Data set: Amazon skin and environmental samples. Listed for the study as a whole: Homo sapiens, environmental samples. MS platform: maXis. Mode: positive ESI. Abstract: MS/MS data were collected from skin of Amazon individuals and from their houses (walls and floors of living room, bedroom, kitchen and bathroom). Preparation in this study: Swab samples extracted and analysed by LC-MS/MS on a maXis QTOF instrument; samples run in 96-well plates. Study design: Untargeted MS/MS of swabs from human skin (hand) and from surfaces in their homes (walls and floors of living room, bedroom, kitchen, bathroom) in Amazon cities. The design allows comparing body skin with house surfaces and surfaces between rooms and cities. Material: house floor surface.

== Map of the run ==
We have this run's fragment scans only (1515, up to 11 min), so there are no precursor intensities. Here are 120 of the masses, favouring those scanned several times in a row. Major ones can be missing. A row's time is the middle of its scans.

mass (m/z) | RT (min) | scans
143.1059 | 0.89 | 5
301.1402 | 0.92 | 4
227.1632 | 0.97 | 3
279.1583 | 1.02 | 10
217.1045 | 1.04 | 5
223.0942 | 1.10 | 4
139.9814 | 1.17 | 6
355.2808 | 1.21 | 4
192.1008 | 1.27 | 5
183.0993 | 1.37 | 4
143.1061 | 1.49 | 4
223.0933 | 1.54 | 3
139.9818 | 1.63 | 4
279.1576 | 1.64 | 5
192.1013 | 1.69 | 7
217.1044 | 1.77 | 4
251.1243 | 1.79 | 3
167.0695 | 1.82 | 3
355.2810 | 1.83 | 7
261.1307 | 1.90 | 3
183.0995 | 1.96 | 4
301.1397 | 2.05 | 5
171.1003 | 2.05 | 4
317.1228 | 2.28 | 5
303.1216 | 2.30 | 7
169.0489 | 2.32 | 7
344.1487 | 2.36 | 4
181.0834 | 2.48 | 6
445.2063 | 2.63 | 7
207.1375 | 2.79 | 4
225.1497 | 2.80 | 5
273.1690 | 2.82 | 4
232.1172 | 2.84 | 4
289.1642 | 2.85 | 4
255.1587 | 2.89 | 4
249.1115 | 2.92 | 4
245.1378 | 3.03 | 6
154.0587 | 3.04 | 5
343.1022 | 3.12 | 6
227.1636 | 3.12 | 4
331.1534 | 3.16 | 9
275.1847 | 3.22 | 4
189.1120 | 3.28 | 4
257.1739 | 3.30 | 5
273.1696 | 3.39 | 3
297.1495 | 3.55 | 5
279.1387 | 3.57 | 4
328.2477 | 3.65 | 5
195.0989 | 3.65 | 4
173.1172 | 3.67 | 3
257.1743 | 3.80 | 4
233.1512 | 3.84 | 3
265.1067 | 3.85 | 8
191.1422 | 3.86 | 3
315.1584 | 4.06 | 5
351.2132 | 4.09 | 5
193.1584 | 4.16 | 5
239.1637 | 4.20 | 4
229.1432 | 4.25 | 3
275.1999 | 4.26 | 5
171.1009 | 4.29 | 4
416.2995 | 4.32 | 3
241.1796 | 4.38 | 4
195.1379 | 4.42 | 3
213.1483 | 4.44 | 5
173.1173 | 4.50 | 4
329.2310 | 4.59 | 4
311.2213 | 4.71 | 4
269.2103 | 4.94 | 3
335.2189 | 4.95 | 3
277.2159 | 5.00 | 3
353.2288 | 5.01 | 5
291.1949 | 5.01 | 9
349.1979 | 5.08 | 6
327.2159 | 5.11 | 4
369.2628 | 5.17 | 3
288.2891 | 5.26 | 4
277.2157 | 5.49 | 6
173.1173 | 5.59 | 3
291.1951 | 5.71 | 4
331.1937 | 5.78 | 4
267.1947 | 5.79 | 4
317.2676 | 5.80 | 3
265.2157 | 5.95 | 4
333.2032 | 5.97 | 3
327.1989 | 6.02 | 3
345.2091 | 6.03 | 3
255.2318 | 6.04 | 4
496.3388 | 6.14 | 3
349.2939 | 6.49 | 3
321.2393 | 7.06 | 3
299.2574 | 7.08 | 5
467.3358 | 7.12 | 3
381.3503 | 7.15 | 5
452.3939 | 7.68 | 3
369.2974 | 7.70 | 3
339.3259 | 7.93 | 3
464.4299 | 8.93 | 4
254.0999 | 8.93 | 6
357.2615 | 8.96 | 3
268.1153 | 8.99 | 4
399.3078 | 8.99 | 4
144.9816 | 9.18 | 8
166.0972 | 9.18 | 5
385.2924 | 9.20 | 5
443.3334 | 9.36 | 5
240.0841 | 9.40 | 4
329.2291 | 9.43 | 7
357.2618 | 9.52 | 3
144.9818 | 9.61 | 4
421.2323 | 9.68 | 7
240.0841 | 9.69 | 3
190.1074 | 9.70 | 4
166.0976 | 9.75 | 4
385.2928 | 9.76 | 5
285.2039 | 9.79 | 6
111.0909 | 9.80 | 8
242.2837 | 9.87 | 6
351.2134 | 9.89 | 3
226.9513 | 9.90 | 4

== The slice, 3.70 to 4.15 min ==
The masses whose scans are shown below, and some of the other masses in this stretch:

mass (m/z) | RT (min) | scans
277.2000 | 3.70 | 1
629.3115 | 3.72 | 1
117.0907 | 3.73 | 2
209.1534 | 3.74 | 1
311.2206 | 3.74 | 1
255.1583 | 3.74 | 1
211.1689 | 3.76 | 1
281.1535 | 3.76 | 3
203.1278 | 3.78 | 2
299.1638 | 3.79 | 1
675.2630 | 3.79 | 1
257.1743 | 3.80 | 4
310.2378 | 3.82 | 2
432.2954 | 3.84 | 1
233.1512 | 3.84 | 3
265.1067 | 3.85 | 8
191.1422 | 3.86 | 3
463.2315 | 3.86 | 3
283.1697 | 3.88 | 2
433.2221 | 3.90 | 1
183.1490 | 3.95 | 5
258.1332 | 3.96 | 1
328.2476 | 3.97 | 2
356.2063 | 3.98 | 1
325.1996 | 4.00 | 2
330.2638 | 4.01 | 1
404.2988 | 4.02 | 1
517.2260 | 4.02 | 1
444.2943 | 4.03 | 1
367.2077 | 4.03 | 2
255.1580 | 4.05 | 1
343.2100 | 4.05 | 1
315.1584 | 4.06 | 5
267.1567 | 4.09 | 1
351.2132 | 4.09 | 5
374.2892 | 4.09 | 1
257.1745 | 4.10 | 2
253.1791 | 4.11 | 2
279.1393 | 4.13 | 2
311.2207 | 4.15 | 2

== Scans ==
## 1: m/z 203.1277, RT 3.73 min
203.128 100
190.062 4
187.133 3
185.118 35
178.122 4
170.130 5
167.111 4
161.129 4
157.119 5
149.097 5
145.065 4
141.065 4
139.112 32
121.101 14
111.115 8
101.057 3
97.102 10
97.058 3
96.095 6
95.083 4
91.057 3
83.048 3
Ion formula C10H19O4+; adduct and structure open. A better scan would help confirm this. (p = 0.97).
Peaks:
97.102 C7H13+ (loss of C3H6O4)
121.101 C9H13+
139.112 C9H15O+ (loss of CH2O2 + H2O)
185.118 C10H17O3+ (loss of H2O)
203.128 precursor

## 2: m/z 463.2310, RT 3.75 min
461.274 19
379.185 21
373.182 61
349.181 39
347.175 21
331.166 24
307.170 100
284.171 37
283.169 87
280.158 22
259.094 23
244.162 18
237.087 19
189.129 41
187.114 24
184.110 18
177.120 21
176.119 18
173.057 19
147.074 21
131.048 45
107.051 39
Ion formula probably C25H35O8+. A better scan would help confirm this. Much of the strong signal is not assigned to this ion.

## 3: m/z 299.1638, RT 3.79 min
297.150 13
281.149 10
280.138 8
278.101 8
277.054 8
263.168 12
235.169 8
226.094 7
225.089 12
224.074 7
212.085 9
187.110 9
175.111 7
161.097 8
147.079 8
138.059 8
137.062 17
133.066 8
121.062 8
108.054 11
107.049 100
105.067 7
Ion formula probably C19H23O3+. (p = 0.89).
Peaks:
107.049 C7H7O+ (loss of C12H16O2)
133.066 C9H9O+ (loss of C10H14O2)
161.097 C11H13O+ (loss of C8H10O2)
175.111 C12H15O+ (loss of C7H8O2)

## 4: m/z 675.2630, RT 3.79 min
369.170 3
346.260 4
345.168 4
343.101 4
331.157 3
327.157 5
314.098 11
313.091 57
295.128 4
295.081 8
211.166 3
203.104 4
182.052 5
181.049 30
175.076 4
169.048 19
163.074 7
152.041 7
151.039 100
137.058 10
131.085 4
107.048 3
Tentatively COc1cc(CC(CO)C(CO)Cc2ccc(OC3OC(COC(=O)c4ccc(O)c(OC)c4)C(O)C(O)C3O)c(OC)c2)ccc1O or a related isomer (C34H42O14, [M+H]+). (p = 0.57).
Peaks:
151.039 C8H7O3+
169.048 C8H9O4+
181.049 C9H9O4+
295.081 C14H15O7+
313.091 C14H17O8+
314.098 C14H18O8+•
343.101 C15H19O9+
345.168 C20H25O5+

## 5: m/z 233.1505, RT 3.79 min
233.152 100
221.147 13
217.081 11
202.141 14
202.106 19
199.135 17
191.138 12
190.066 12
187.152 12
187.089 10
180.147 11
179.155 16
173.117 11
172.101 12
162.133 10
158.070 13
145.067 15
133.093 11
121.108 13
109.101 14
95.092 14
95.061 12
Ion formula probably C13H22NaO2+. Another ion of the same compound would help confirm this. Much of the strong signal is not assigned to this ion.

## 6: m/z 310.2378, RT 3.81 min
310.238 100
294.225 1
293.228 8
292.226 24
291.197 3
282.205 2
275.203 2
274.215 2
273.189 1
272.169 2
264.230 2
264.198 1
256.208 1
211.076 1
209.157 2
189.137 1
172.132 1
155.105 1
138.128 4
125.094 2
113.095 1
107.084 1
C18H32NO3+; most likely C18H31NO3 as [M+H]+. No structure assigned. (p = 0.81).
Peaks:
113.095 C7H13O+ (loss of C11H19NO2)
138.128 C9H16N+ (loss of C9H16O3)
172.132 C9H18NO2+ (loss of C9H14O)
256.208 C18H26N+ (loss of 3 H2O)
264.198 C16H26NO2+ (loss of C2H6O)
274.215 C18H28NO+ (loss of 2 H2O)
282.205 C16H28NO3+ (loss of C2H4)
292.226 C18H30NO2+ (loss of H2O)
310.238 precursor

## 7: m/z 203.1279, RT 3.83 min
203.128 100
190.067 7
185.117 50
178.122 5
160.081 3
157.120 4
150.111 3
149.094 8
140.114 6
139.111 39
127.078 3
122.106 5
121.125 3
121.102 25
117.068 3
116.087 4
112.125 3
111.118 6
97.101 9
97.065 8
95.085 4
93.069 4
C10H19O4+; most likely C10H18O4 as [M+H]+. No structure assigned. (p = 0.95).
Candidates for C10H18O4 [M+H]+, with the chance of each:
Sebacic acid, O=C(O)CCCCCCCCC(=O)O 0.48
something else 0.52
Peaks:
93.069 C7H9+
95.085 C7H11+ (loss of C3H8O4)
97.065 C6H9O+ (loss of C4H10O3)
97.101 C7H13+ (loss of C3H6O4)
121.102 C9H13+
139.111 C9H15O+ (loss of CH2O2 + H2O)
185.117 C10H17O3+ (loss of H2O)
203.128 precursor

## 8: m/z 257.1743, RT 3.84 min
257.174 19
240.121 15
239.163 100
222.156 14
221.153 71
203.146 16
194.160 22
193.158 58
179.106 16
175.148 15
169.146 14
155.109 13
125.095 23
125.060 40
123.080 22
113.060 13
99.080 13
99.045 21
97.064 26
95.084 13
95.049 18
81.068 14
Ion formula probably C14H25O4+. (p = 0.81).
Peaks:
95.049 C6H7O+ (loss of C8H18O3)
97.064 C6H9O+ (loss of C8H16O3)
99.045 C5H7O2+ (loss of C9H18O2)
99.080 C6H11O+ (loss of C8H14O3)
113.060 C6H9O2+ (loss of C8H16O2)
123.080 C8H11O+ (loss of C6H14O3)
125.060 C7H9O2+ (loss of C7H16O2)
175.148 C13H19+
179.106 C11H15O2+
193.158 C13H21O+ (loss of CH2O2 + H2O)
221.153 C14H21O2+ (loss of 2 H2O)
239.163 C14H23O3+ (loss of H2O)
257.174 precursor

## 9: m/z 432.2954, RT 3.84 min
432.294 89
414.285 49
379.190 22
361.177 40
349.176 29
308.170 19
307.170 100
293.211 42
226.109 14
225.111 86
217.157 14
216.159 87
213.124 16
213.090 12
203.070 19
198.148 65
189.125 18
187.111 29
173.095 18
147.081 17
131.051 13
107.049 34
Precursor loses H2O to 414.285.

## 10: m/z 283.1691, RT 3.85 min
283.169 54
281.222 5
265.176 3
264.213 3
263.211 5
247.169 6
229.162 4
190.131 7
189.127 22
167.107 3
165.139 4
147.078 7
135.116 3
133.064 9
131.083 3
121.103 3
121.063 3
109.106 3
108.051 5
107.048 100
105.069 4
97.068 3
Ion formula probably C19H23O2+. A better scan would help confirm this. (p = 0.87).
Peaks:
107.048 C7H7O+ (loss of C12H16O)
133.064 C9H9O+ (loss of C10H14O)
189.127 C13H17O+ (loss of C6H6O)
283.169 precursor

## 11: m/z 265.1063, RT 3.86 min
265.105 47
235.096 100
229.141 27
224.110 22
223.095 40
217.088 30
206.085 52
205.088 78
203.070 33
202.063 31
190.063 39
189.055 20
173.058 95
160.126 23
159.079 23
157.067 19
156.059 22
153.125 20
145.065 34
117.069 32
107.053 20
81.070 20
Ion formula C14H17O5+; adduct and structure open. A better scan would help confirm this.

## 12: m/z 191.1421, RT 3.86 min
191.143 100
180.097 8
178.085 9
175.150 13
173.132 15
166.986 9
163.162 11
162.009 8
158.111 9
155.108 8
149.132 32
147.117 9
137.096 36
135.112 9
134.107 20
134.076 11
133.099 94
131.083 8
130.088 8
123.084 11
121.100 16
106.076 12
Ion formula C13H19O+; adduct and structure open. A better scan would help confirm this.

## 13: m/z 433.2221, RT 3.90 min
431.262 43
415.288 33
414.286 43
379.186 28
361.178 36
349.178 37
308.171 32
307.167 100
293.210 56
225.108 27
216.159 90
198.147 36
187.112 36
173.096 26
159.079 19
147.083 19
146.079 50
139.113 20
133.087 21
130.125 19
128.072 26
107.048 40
Ion formula C24H33O7+; adduct and structure open. A better scan would help confirm this.

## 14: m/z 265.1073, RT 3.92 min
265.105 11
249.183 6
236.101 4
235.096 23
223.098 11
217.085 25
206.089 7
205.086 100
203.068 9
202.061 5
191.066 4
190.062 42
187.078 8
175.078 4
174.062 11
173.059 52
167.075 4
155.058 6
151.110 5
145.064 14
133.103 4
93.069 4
Ion formula C14H17O5+; adduct and structure open. (p = 1.00).
Candidates for C14H16O5 [M+H]+, with the chance of each:
COC(=O)C=CC=Cc1cc(OC)c(O)c(OC)c1 0.13
something else 0.87
Peaks:
145.064 C10H9O+ (loss of C4H8O4)
173.059 C11H9O2+ (loss of C3H8O3)
190.062 C11H10O3+•
205.086 C12H13O3+ (loss of C2H4O2)
217.085 C13H13O3+ (loss of CH4O2)
223.098 C12H15O4+ (loss of C2H2O)
235.096 C13H15O4+ (loss of CH2O)
265.105 precursor

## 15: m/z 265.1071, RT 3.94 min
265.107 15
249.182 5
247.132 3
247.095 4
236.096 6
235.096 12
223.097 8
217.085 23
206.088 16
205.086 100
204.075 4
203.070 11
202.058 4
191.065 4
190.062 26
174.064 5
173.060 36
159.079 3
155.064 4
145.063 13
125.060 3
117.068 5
Ion formula C14H17O5+; adduct and structure open. (p = 1.00).
Candidates for C14H16O5 [M+H]+, with the chance of each:
COC(=O)C=CC=Cc1cc(OC)c(O)c(OC)c1 0.13
something else 0.87
Peaks:
173.060 C11H9O2+ (loss of C3H8O3)
190.062 C11H10O3+•
203.070 C12H11O3+ (loss of C2H6O2)
205.086 C12H13O3+ (loss of C2H4O2)
217.085 C13H13O3+ (loss of CH4O2)
223.097 C12H15O4+ (loss of C2H2O)
235.096 C13H15O4+ (loss of CH2O)
265.107 precursor

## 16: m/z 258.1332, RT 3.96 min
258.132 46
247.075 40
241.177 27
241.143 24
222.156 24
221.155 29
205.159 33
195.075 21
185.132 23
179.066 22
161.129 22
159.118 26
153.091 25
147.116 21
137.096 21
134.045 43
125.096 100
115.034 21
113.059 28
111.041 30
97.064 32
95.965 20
Precursor loses HCl to 222.156. Fragments with one fitting formula: 159.118 C12H15+.

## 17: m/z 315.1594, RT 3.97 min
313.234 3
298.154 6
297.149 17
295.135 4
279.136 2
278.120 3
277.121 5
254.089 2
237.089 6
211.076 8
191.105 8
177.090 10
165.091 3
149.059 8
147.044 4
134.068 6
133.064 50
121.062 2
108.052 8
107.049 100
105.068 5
Tentative: Platyphyllonol (C19H22O4, [M+H]+), O=C(CCc1ccc(O)cc1)CC(O)CCc1ccc(O)cc1, or a close isomer.
Peaks:
107.049 C7H7O+
133.064 C9H9O+ (loss of C10H14O3)

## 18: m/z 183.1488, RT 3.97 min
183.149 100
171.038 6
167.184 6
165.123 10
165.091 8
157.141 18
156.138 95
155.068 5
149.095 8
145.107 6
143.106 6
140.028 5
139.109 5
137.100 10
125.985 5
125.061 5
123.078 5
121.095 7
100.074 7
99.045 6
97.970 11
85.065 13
C10H19N2O+; most likely C10H18N2O as [M+H]+. No structure assigned. A better scan would help confirm this. (p = 0.81).
Peaks:
85.065 C5H9O+ (loss of C5H10N2)
156.138 C9H18NO+ (loss of HCN)
183.149 precursor

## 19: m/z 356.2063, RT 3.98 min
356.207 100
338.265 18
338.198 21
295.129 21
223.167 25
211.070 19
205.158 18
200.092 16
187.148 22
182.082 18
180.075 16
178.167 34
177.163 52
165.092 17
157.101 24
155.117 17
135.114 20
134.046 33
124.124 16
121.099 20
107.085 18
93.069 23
Fragments with one fitting formula: 165.092 C10H13O2+, 157.101 C12H13+, 107.085 C8H11+, 93.069 C7H9+.

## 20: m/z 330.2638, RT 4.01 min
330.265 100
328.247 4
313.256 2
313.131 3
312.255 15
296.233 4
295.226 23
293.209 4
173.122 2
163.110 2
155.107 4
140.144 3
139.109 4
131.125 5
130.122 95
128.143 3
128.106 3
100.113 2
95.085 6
Ion formula C18H36NO4+; adduct and structure open. (p = 0.99).
Peaks:
95.085 C7H11+
130.122 C7H16NO+
155.107 C9H15O2+ (loss of C9H21NO2)
295.226 C18H31O3+ (loss of H2O + NH3)
312.255 C18H34NO3+ (loss of H2O)
330.265 precursor

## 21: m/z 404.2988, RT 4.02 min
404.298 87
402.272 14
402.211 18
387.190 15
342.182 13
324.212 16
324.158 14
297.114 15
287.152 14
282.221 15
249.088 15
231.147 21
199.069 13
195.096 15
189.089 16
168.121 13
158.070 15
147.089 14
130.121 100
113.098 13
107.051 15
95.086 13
Fragments with one fitting formula: 95.086 C7H11+.

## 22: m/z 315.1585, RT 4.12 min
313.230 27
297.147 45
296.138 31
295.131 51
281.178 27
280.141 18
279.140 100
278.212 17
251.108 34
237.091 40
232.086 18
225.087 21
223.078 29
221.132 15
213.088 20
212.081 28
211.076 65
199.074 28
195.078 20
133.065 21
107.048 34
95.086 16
C19H23O4+; most likely C19H22O4 as [M+H]+. No structure assigned.

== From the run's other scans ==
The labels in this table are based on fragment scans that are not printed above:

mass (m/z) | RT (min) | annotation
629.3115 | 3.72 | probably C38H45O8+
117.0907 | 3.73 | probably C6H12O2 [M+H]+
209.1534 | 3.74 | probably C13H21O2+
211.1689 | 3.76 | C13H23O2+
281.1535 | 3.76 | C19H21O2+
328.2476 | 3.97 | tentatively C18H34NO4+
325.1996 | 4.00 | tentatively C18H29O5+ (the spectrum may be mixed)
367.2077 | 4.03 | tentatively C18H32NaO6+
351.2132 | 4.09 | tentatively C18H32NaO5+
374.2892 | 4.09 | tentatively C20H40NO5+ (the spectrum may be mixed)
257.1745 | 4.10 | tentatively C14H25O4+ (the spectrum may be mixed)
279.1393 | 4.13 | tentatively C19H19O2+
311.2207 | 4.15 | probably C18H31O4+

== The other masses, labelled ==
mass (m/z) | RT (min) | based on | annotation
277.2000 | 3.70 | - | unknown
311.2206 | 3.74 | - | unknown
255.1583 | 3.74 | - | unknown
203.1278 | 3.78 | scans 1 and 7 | probably C10H18O4 [M+H]+
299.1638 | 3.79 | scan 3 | tentatively C19H23O3+
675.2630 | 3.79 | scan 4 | tentatively COc1cc(CC(CO)C(CO)Cc2ccc(OC3OC(COC(=O)c4ccc(O)c(OC)c4)C(O)C(O)C3O)c(OC)c2)ccc1O or an isomer, C34H42O14 [M+H]+
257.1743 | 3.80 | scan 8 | tentatively C14H25O4+
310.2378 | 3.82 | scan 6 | probably C18H31NO3 [M+H]+
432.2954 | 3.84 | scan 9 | unknown
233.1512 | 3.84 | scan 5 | tentatively C13H22NaO2+ (the spectrum may be mixed)
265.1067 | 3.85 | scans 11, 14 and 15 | probably C14H17O5+
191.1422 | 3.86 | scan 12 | probably C13H19O+
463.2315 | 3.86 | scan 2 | tentatively C25H35O8+ (the spectrum may be mixed)
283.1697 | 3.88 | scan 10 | tentatively C19H23O2+
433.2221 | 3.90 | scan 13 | probably C24H33O7+
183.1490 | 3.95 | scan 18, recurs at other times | probably C10H18N2O [M+H]+ (perhaps background, or a peak's tail)
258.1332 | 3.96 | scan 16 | unknown
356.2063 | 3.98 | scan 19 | unknown
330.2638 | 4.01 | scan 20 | C18H36NO4+
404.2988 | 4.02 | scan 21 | unknown
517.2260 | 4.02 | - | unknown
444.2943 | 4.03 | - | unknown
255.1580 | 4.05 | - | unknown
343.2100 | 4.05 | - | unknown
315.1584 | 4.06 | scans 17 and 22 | tentatively Platyphyllonol or an isomer, C19H22O4 [M+H]+
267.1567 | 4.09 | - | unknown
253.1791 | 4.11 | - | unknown